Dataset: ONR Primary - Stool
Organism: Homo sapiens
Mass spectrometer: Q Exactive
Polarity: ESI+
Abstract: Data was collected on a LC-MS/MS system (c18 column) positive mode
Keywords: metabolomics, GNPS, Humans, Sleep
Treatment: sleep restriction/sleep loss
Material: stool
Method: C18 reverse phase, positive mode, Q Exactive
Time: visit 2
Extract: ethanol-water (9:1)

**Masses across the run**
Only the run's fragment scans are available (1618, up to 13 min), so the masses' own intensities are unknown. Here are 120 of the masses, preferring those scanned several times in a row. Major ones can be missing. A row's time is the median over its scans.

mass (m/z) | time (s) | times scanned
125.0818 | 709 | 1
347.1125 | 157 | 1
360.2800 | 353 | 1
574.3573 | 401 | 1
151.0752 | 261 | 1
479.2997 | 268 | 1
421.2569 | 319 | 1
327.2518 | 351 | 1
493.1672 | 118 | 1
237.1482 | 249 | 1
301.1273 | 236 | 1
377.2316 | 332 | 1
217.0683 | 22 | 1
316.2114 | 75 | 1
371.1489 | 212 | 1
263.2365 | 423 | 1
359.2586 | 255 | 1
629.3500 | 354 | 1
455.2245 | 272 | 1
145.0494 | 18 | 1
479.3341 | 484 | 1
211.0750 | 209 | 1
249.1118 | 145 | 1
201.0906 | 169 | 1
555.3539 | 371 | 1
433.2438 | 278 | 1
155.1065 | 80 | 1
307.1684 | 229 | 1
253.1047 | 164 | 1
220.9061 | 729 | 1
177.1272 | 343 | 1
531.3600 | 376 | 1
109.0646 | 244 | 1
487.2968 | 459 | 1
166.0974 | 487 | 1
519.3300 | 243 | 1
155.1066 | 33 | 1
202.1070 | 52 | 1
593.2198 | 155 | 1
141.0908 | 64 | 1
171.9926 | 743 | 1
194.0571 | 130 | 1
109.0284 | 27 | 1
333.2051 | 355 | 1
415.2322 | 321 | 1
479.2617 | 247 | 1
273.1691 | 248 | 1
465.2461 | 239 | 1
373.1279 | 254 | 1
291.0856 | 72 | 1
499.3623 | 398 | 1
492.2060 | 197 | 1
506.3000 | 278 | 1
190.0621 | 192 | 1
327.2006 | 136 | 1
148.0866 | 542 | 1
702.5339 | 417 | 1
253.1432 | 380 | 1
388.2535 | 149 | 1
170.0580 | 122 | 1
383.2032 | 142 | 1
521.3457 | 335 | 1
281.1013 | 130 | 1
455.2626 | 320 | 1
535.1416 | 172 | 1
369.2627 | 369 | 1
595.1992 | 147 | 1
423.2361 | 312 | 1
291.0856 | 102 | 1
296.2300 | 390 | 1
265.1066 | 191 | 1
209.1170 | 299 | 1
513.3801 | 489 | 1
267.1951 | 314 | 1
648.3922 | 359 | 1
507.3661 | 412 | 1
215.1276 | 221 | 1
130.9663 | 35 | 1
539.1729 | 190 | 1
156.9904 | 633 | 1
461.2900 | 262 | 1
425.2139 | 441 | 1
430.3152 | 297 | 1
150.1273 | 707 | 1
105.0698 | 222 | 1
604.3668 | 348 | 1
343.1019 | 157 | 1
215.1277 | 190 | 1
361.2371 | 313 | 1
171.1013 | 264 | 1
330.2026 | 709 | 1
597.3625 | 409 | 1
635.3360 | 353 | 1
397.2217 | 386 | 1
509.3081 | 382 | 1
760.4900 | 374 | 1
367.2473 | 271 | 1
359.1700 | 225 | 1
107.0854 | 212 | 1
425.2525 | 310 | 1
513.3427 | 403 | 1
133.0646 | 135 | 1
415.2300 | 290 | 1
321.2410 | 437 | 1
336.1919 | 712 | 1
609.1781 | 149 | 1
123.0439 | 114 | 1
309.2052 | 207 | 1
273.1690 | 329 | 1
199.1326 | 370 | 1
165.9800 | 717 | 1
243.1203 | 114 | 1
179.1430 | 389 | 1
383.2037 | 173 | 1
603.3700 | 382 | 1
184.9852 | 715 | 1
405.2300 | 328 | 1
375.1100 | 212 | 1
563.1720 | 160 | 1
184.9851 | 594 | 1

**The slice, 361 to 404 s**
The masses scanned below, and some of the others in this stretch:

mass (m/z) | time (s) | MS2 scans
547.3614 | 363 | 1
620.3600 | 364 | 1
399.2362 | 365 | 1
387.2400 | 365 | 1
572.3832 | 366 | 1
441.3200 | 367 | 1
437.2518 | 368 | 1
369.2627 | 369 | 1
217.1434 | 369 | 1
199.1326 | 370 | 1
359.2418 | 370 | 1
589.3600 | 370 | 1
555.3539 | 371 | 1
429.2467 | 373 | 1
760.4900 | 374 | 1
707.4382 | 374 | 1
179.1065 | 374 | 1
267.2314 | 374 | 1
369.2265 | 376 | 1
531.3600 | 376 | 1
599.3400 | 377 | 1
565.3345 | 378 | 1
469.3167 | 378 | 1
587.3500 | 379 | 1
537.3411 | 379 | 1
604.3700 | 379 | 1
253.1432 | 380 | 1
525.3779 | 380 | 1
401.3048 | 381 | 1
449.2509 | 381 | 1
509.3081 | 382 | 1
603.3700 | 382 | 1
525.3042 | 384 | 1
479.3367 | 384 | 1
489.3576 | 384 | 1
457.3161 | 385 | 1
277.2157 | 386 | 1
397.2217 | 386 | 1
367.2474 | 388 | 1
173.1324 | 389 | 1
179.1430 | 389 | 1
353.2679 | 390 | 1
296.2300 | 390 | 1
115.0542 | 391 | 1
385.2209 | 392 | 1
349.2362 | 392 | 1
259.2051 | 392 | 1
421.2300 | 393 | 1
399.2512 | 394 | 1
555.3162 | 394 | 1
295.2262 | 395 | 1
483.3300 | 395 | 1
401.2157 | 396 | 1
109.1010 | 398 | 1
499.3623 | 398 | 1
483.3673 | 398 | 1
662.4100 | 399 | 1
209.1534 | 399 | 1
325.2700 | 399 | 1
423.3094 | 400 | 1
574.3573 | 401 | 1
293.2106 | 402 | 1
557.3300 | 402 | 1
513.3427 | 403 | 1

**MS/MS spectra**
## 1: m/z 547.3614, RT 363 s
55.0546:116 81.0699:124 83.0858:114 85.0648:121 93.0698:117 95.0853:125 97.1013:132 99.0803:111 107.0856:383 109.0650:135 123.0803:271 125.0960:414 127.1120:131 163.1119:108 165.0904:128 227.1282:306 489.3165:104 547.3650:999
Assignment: Tentative formulas, best first: C32H51O7+ 0.70. Under C32H51O7+: assigned product ions: 227.1282 C12H19O4+, 165.0904 C10H13O2+, 163.1119 C11H15O+, 127.1120 C8H15O+, 109.0650 C7H9O+, 107.0856 C8H11+, 99.0803 C6H11O+, 97.1013 C7H13+, 95.0853 C7H11+, 93.0698 C7H9+, 85.0648 C5H9O+, 83.0858 C6H11+, 81.0699 C6H9+, 55.0546 C4H7+. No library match.

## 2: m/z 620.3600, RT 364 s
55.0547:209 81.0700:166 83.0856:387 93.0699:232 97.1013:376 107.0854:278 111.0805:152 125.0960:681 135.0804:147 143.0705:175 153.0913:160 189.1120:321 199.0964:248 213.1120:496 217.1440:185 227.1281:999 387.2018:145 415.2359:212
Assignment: Low-mass fragments fit 153.0913 C9H13O2+, 143.0705 C7H11O3+, 111.0805 C7H11O+, 107.0854 C8H11+, 97.1013 C7H13+, 93.0699 C7H9+, 83.0856 C6H11+, 81.0700 C6H9+. Formula: undetermined. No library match.

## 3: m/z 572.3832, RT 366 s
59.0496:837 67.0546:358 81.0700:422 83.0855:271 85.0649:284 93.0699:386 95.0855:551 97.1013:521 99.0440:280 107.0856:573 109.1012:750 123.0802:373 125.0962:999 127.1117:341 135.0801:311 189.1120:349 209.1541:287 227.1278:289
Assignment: Low-mass fragments fit 127.1117 C8H15O+, 109.1012 C8H13+, 107.0856 C8H11+, 99.0440 C5H7O2+, 97.1013 C7H13+, 95.0855 C7H11+, 93.0699 C7H9+, 85.0649 C5H9O+, 83.0855 C6H11+, 81.0700 C6H9+, 67.0546 C5H7+, 59.0496 C3H7O+. Tentative formulas, best first: C27H60NO7P2+ 0.11. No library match.

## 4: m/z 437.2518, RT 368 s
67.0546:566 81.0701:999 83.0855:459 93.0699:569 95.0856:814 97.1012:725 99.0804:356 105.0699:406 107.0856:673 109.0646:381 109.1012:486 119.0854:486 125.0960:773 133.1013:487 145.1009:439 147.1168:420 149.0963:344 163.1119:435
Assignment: Tentative formulas, best first: C24H37O7+ 0.51. The first would be C24H36O7 as [M+H]+. Under C24H37O7+: peaks explained: 163.1119 C11H15O+, 149.0963 C10H13O+, 147.1168 C11H15+, 145.1009 C11H13+, 119.0854 C9H11+, 109.1012 C8H13+, 109.0646 C7H9O+, 107.0856 C8H11+, 105.0699 C8H9+, 99.0804 C6H11O+, 97.1012 C7H13+, 95.0856 C7H11+, 93.0699 C7H9+, 83.0855 C6H11+, 81.0701 C6H9+, 67.0546 C5H7+. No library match.

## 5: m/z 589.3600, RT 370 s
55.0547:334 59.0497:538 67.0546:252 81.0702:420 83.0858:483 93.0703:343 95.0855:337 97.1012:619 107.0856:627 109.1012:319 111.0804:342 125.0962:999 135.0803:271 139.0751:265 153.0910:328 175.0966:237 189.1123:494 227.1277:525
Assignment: Low-mass fragments fit 153.0910 C9H13O2+, 111.0804 C7H11O+, 109.1012 C8H13+, 107.0856 C8H11+, 97.1012 C7H13+, 95.0855 C7H11+, 93.0703 C7H9+, 83.0858 C6H11+, 81.0702 C6H9+, 67.0546 C5H7+. Formula: undetermined. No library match.

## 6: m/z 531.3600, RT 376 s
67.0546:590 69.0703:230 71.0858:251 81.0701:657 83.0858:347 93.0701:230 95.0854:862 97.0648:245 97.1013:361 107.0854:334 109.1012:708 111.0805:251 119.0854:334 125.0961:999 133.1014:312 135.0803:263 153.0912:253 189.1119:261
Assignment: Low-mass fragments fit 153.0912 C9H13O2+, 119.0854 C9H11+, 111.0805 C7H11O+, 109.1012 C8H13+, 107.0854 C8H11+, 97.1013 C7H13+, 97.0648 C6H9O+, 95.0854 C7H11+, 93.0701 C7H9+, 83.0858 C6H11+, 81.0701 C6H9+, 71.0858 C5H11+, 69.0703 C5H9+, 67.0546 C5H7+. Formula: undetermined. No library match.

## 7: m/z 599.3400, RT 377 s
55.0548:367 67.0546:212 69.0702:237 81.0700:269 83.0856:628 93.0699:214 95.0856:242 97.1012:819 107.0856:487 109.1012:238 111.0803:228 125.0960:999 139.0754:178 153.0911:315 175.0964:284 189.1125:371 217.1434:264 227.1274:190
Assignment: Tentative composition C31H51O11+. Confidence 0.61.
Peaks:
227.1274 C12H19O4+
217.1434 C11H21O4+
189.1125 C9H17O4+
175.0964 C8H15O4+
153.0911 C9H13O2+
139.0754 C8H11O2+
111.0803 C7H11O+
109.1012 C8H13+
107.0856 C8H11+
97.1012 C7H13+
95.0856 C7H11+
93.0699 C7H9+
83.0856 C6H11+
81.0700 C6H9+
69.0702 C5H9+
67.0546 C5H7+
55.0548 C4H7+

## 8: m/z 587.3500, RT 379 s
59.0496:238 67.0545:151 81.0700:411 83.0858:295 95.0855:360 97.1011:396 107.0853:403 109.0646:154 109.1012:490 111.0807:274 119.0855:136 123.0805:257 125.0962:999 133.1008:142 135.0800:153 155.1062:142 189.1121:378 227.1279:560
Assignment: Low-mass fragments fit 155.1062 C9H15O2+, 119.0855 C9H11+, 111.0807 C7H11O+, 109.1012 C8H13+, 109.0646 C7H9O+, 107.0853 C8H11+, 97.1011 C7H13+, 95.0855 C7H11+, 83.0858 C6H11+, 81.0700 C6H9+, 67.0545 C5H7+, 59.0496 C3H7O+. Tentative formulas, best first: C33H51N2O5S+ 0.22. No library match.

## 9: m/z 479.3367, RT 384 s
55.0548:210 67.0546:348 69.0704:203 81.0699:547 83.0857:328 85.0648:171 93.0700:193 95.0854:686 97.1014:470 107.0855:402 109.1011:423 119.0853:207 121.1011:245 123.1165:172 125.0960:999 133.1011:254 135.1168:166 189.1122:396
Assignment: Ion formula C28H47O6+; adduct and structure open. Confidence 0.96.
Peaks:
189.1122 C9H17O4+
135.1168 C10H15+
123.1165 C9H15+
119.0853 C9H11+
109.1011 C8H13+
107.0855 C8H11+
97.1014 C7H13+
95.0854 C7H11+
93.0700 C7H9+
85.0648 C5H9O+
83.0857 C6H11+
81.0699 C6H9+
69.0704 C5H9+
67.0546 C5H7+
55.0548 C4H7+

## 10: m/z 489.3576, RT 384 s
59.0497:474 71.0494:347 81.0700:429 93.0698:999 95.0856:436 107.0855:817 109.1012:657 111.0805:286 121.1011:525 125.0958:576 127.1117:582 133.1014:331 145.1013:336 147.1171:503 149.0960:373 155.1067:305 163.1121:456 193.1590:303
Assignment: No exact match. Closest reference: alisol A 24-acetate, CC(=O)OC(C(O)CC(C)C1=C2CC(O)C3C4(C)CCC(=O)C(C)(C)C4CCC3(C)C2(C)CC1)C(C)(C)O ([M+H-H2O]+ 515.3731), shifted by -26.0157 (-C2H2). Ion formula C30H49O5+. Treat the relationship as a lead only.
Peaks:
163.1121 C11H15O+
149.0960 C10H13O+
147.1171 C11H15+
145.1013 C11H13+
111.0805 C7H11O+
109.1012 C8H13+
107.0855 C8H11+
95.0856 C7H11+
93.0698 C7H9+
81.0700 C6H9+
71.0494 C4H7O+
59.0497 C3H7O+

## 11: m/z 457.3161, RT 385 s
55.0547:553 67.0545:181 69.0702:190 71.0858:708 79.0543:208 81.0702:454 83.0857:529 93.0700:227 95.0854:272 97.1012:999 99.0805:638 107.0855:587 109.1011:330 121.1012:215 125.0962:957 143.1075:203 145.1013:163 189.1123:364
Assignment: Ion C25H45O7+; neutral C25H44O7, RDBE 4; structure open.
Peaks:
189.1123 C9H17O4+
145.1013 C11H13+
143.1075 C8H15O2+
109.1011 C8H13+
107.0855 C8H11+
99.0805 C6H11O+
97.1012 C7H13+
95.0854 C7H11+
93.0700 C7H9+
83.0857 C6H11+
81.0702 C6H9+
79.0543 C6H7+
71.0858 C5H11+
69.0702 C5H9+
67.0545 C5H7+
55.0547 C4H7+

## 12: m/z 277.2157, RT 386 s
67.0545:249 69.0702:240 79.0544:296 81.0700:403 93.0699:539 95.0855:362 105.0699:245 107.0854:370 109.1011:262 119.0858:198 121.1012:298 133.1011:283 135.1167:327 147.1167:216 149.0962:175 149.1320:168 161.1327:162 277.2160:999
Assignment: C18H30O3, seen as [M+H-H2O]+: FA 18:3;O. Only the carbons, unsaturation and extra oxygens of the chain are known. (fatty acid).
Peaks:
277.2160 C18H29O2+ precursor
161.1327 C12H17+
149.1320 C11H17+
147.1167 C11H15+
135.1167 C10H15+
119.0858 C9H11+
109.1011 C8H13+
107.0854 C8H11+
105.0699 C8H9+
95.0855 C7H11+
93.0699 C7H9+
81.0700 C6H9+
79.0544 C6H7+
69.0702 C5H9+
67.0545 C5H7+

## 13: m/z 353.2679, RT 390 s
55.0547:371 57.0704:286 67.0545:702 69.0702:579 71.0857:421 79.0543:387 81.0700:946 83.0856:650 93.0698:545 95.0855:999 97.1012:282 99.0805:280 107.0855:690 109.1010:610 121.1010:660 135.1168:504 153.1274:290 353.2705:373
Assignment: Ion C21H37O4+, likely [M+H]+ of C21H36O4; structure open. Confidence 0.76.
Peaks:
353.2705 C21H37O4+ precursor
153.1274 C10H17O+
135.1168 C10H15+
109.1010 C8H13+
107.0855 C8H11+
99.0805 C6H11O+
97.1012 C7H13+
95.0855 C7H11+
93.0698 C7H9+
83.0856 C6H11+
81.0700 C6H9+
79.0543 C6H7+
71.0857 C5H11+
69.0702 C5H9+
67.0545 C5H7+
57.0704 C4H9+
55.0547 C4H7+

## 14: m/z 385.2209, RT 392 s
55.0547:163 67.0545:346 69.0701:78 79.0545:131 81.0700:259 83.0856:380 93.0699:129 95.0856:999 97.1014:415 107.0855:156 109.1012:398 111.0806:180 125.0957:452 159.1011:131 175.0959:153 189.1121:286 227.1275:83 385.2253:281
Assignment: Tentative formulas, best first: C20H33O7+ 0.85. Under C20H33O7+: assigned ions: 227.1275 C12H19O4+, 189.1121 C9H17O4+, 175.0959 C8H15O4+, 159.1011 C8H15O3+, 111.0806 C7H11O+, 109.1012 C8H13+, 107.0855 C8H11+, 97.1014 C7H13+, 95.0856 C7H11+, 93.0699 C7H9+, 83.0856 C6H11+, 81.0700 C6H9+, 79.0545 C6H7+, 69.0701 C5H9+, 67.0545 C5H7+, 55.0547 C4H7+. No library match.

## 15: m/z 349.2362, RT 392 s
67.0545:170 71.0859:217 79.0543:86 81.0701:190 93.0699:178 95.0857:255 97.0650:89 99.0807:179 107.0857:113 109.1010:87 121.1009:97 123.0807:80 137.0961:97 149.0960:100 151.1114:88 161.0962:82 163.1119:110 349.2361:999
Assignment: Tentative composition C21H33O4+. Confidence 0.88.
Peaks:
349.2361 C21H33O4+ precursor
163.1119 C11H15O+
161.0962 C11H13O+
151.1114 C10H15O+
149.0960 C10H13O+
137.0961 C9H13O+
109.1010 C8H13+
107.0857 C8H11+
99.0807 C6H11O+
97.0650 C6H9O+
95.0857 C7H11+
93.0699 C7H9+
81.0701 C6H9+
79.0543 C6H7+
71.0859 C5H11+
67.0545 C5H7+

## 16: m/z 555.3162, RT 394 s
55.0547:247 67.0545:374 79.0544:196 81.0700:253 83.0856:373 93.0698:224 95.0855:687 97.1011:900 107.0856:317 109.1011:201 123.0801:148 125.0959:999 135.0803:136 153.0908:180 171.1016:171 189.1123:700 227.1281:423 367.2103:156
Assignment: Tentative formulas, best first: C29H47O10+ 0.73. Under C29H47O10+: assigned ions: 367.2103 C20H31O6+, 227.1281 C12H19O4+, 189.1123 C9H17O4+, 171.1016 C9H15O3+, 153.0908 C9H13O2+, 109.1011 C8H13+, 107.0856 C8H11+, 97.1011 C7H13+, 95.0855 C7H11+, 93.0698 C7H9+, 83.0856 C6H11+, 81.0700 C6H9+, 79.0544 C6H7+, 67.0545 C5H7+, 55.0547 C4H7+. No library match.

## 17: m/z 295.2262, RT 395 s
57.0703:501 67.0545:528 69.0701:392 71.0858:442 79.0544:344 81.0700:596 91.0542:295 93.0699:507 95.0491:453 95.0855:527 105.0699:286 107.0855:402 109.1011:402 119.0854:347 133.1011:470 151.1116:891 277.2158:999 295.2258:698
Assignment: Ion formula C18H31O3+; adduct and structure open. Confidence 1.00.
Peaks:
295.2258 C18H31O3+ precursor
277.2158 C18H29O2+ (loss of H2O)
151.1116 C10H15O+
119.0854 C9H11+
109.1011 C8H13+
107.0855 C8H11+
105.0699 C8H9+
95.0855 C7H11+
95.0491 C6H7O+
93.0699 C7H9+
91.0542 C7H7+
81.0700 C6H9+
79.0544 C6H7+
71.0858 C5H11+
69.0701 C5H9+
67.0545 C5H7+
57.0703 C4H9+

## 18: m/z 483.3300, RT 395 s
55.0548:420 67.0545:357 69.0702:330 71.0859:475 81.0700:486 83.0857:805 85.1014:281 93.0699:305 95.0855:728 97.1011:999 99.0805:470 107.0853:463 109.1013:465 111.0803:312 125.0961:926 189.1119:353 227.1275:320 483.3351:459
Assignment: C27H47O7+ fits the precursor's mass; [M+H]+ of C27H46O7. Structure not assigned.
Peaks:
483.3351 C27H47O7+ precursor
227.1275 C12H19O4+
189.1119 C9H17O4+
111.0803 C7H11O+
109.1013 C8H13+
107.0853 C8H11+
99.0805 C6H11O+
97.1011 C7H13+
95.0855 C7H11+
93.0699 C7H9+
85.1014 C6H13+
83.0857 C6H11+
81.0700 C6H9+
71.0859 C5H11+
69.0702 C5H9+
67.0545 C5H7+
55.0548 C4H7+

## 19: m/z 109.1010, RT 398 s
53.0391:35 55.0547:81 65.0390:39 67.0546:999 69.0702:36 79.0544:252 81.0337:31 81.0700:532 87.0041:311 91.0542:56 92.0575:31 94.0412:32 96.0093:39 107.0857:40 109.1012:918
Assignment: Ion formula C8H13+; adduct and structure open. Confidence 1.00.
Peaks:
109.1012 C8H13+ precursor
81.0700 C6H9+ (loss of C2H4)
79.0544 C6H7+ (loss of C2H6)
67.0546 C5H7+ (loss of C3H6)
55.0547 C4H7+ (loss of C4H6)

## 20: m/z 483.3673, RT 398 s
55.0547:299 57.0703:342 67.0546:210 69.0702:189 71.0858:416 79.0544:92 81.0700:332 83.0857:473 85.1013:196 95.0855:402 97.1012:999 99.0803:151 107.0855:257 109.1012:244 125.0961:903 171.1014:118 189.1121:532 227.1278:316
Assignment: Formula C28H50O6 ([M+H]+), rings plus double bonds: 4. No structure assigned.
Peaks:
227.1278 C12H19O4+
189.1121 C9H17O4+
171.1014 C9H15O3+
109.1012 C8H13+
107.0855 C8H11+
99.0803 C6H11O+
97.1012 C7H13+
95.0855 C7H11+
85.1013 C6H13+
83.0857 C6H11+
81.0700 C6H9+
79.0544 C6H7+
71.0858 C5H11+
69.0702 C5H9+
67.0546 C5H7+
57.0703 C4H9+
55.0547 C4H7+

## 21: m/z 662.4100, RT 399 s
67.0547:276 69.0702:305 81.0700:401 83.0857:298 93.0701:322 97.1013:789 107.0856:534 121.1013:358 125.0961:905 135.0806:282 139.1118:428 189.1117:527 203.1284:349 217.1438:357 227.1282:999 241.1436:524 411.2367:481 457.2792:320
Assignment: Tentative composition C33H60NO12+.
Peaks:
457.2792 C24H41O8+
411.2367 C22H35O7+
241.1436 C13H21O4+
227.1282 C12H19O4+
217.1438 C11H21O4+
203.1284 C10H19O4+
189.1117 C9H17O4+
139.1118 C9H15O+
107.0856 C8H11+
97.1013 C7H13+
93.0701 C7H9+
83.0857 C6H11+
81.0700 C6H9+
69.0702 C5H9+
67.0547 C5H7+

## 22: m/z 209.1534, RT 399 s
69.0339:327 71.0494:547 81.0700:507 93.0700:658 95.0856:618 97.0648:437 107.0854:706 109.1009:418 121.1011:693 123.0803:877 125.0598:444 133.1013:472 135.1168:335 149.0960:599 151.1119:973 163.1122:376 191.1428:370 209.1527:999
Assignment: Ion formula C13H21O2+; adduct and structure open. Confidence 1.00.
Peaks:
209.1527 C13H21O2+ precursor
191.1428 C13H19O+ (loss of H2O)
163.1122 C11H15O+ (loss of C2H6O)
151.1119 C10H15O+ (loss of C3H6O)
149.0960 C10H13O+ (loss of C3H8O)
135.1168 C10H15+ (loss of C3H6O2)
125.0598 C7H9O2+ (loss of C6H12)
109.1009 C8H13+
107.0854 C8H11+
97.0648 C6H9O+
95.0856 C7H11+
93.0700 C7H9+
81.0700 C6H9+
71.0494 C4H7O+
69.0339 C4H5O+

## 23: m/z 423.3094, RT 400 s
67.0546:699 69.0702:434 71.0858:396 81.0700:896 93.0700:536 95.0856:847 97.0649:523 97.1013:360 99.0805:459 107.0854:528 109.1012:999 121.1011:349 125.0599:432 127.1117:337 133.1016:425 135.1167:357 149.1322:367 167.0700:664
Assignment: Ion C25H43O5+, likely [M+H]+ of C25H42O5; structure open. Confidence 0.76.
Peaks:
167.0700 C9H11O3+
149.1322 C11H17+
135.1167 C10H15+
127.1117 C8H15O+
125.0599 C7H9O2+
109.1012 C8H13+
107.0854 C8H11+
99.0805 C6H11O+
97.1013 C7H13+
97.0649 C6H9O+
95.0856 C7H11+
93.0700 C7H9+
81.0700 C6H9+
71.0858 C5H11+
69.0702 C5H9+
67.0546 C5H7+

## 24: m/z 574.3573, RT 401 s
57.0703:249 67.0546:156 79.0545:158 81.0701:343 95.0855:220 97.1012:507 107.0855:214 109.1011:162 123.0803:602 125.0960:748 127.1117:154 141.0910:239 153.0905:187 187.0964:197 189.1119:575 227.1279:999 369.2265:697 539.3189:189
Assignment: Ion formula C29H52NO10+; adduct and structure open. Confidence 0.99.
Peaks:
369.2265 C20H33O6+
227.1279 C12H19O4+
189.1119 C9H17O4+
187.0964 C9H15O4+
153.0905 C9H13O2+
141.0910 C8H13O2+
127.1117 C8H15O+
109.1011 C8H13+
107.0855 C8H11+
97.1012 C7H13+
95.0855 C7H11+
81.0701 C6H9+
79.0545 C6H7+
67.0546 C5H7+
57.0703 C4H9+

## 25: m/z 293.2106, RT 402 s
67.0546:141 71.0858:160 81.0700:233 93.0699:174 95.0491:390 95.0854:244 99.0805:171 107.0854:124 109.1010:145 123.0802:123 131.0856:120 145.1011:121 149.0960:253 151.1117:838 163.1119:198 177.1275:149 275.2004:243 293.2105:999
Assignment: Ion formula C18H29O3+; adduct and structure open. Confidence 1.00.
Peaks:
293.2105 C18H29O3+ precursor
275.2004 C18H27O2+ (loss of H2O)
177.1275 C12H17O+
163.1119 C11H15O+
151.1117 C10H15O+
149.0960 C10H13O+
145.1011 C11H13+
131.0856 C10H11+
109.1010 C8H13+
107.0854 C8H11+
99.0805 C6H11O+
95.0854 C7H11+
95.0491 C6H7O+
93.0699 C7H9+
81.0700 C6H9+
71.0858 C5H11+
67.0546 C5H7+

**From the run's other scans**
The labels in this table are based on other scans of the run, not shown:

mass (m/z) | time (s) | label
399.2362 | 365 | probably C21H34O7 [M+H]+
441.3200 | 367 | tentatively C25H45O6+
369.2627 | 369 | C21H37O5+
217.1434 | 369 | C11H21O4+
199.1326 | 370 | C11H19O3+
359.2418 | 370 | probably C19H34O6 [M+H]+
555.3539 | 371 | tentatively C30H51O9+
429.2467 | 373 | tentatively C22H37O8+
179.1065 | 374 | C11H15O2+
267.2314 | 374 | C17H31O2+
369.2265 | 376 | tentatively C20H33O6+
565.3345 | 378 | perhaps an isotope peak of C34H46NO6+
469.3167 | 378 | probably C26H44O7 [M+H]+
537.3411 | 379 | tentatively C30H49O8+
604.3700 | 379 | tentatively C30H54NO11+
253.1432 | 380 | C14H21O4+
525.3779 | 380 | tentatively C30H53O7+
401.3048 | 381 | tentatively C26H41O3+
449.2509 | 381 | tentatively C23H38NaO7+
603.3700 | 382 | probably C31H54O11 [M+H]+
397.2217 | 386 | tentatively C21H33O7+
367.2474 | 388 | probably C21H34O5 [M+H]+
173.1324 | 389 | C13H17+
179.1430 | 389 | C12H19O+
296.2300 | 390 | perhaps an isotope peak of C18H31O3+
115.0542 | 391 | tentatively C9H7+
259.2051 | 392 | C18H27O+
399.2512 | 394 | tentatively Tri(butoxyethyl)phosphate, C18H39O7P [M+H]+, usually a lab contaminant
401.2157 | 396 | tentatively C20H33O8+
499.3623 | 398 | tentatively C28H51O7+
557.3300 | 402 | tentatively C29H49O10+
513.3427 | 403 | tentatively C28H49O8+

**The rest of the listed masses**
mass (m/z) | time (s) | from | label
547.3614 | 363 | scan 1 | unassigned
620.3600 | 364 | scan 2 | unassigned
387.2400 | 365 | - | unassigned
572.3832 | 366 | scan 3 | unassigned
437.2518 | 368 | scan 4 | unassigned
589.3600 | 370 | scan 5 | unassigned
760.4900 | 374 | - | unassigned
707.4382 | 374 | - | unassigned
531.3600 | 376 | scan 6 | unassigned
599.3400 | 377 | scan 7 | tentatively C31H51O11+
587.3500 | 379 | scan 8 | unassigned
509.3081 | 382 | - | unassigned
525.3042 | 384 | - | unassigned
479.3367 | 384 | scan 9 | C28H47O6+
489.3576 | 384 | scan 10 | C30H49O5+
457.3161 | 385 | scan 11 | C25H45O7+
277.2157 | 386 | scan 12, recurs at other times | putatively FA 18:3;O, C18H30O3 [M+H-H2O]+ (perhaps background, or a peak's tail)
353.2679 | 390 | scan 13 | probably C21H36O4 [M+H]+
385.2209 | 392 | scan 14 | unassigned
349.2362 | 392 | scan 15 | tentatively C21H33O4+
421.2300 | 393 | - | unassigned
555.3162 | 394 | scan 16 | unassigned
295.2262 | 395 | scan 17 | C18H31O3+
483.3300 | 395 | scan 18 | probably C27H46O7 [M+H]+
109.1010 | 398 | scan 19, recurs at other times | C8H13+ (perhaps background, or a peak's tail)
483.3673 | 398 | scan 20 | probably C28H50O6 [M+H]+
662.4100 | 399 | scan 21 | tentatively C33H60NO12+
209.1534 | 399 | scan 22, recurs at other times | C13H21O2+ (perhaps background, or a peak's tail)
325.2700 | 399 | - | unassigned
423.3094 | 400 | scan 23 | probably C25H42O5 [M+H]+
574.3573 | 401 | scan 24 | C29H52NO10+
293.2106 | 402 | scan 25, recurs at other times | C18H29O3+ (perhaps background, or a peak's tail)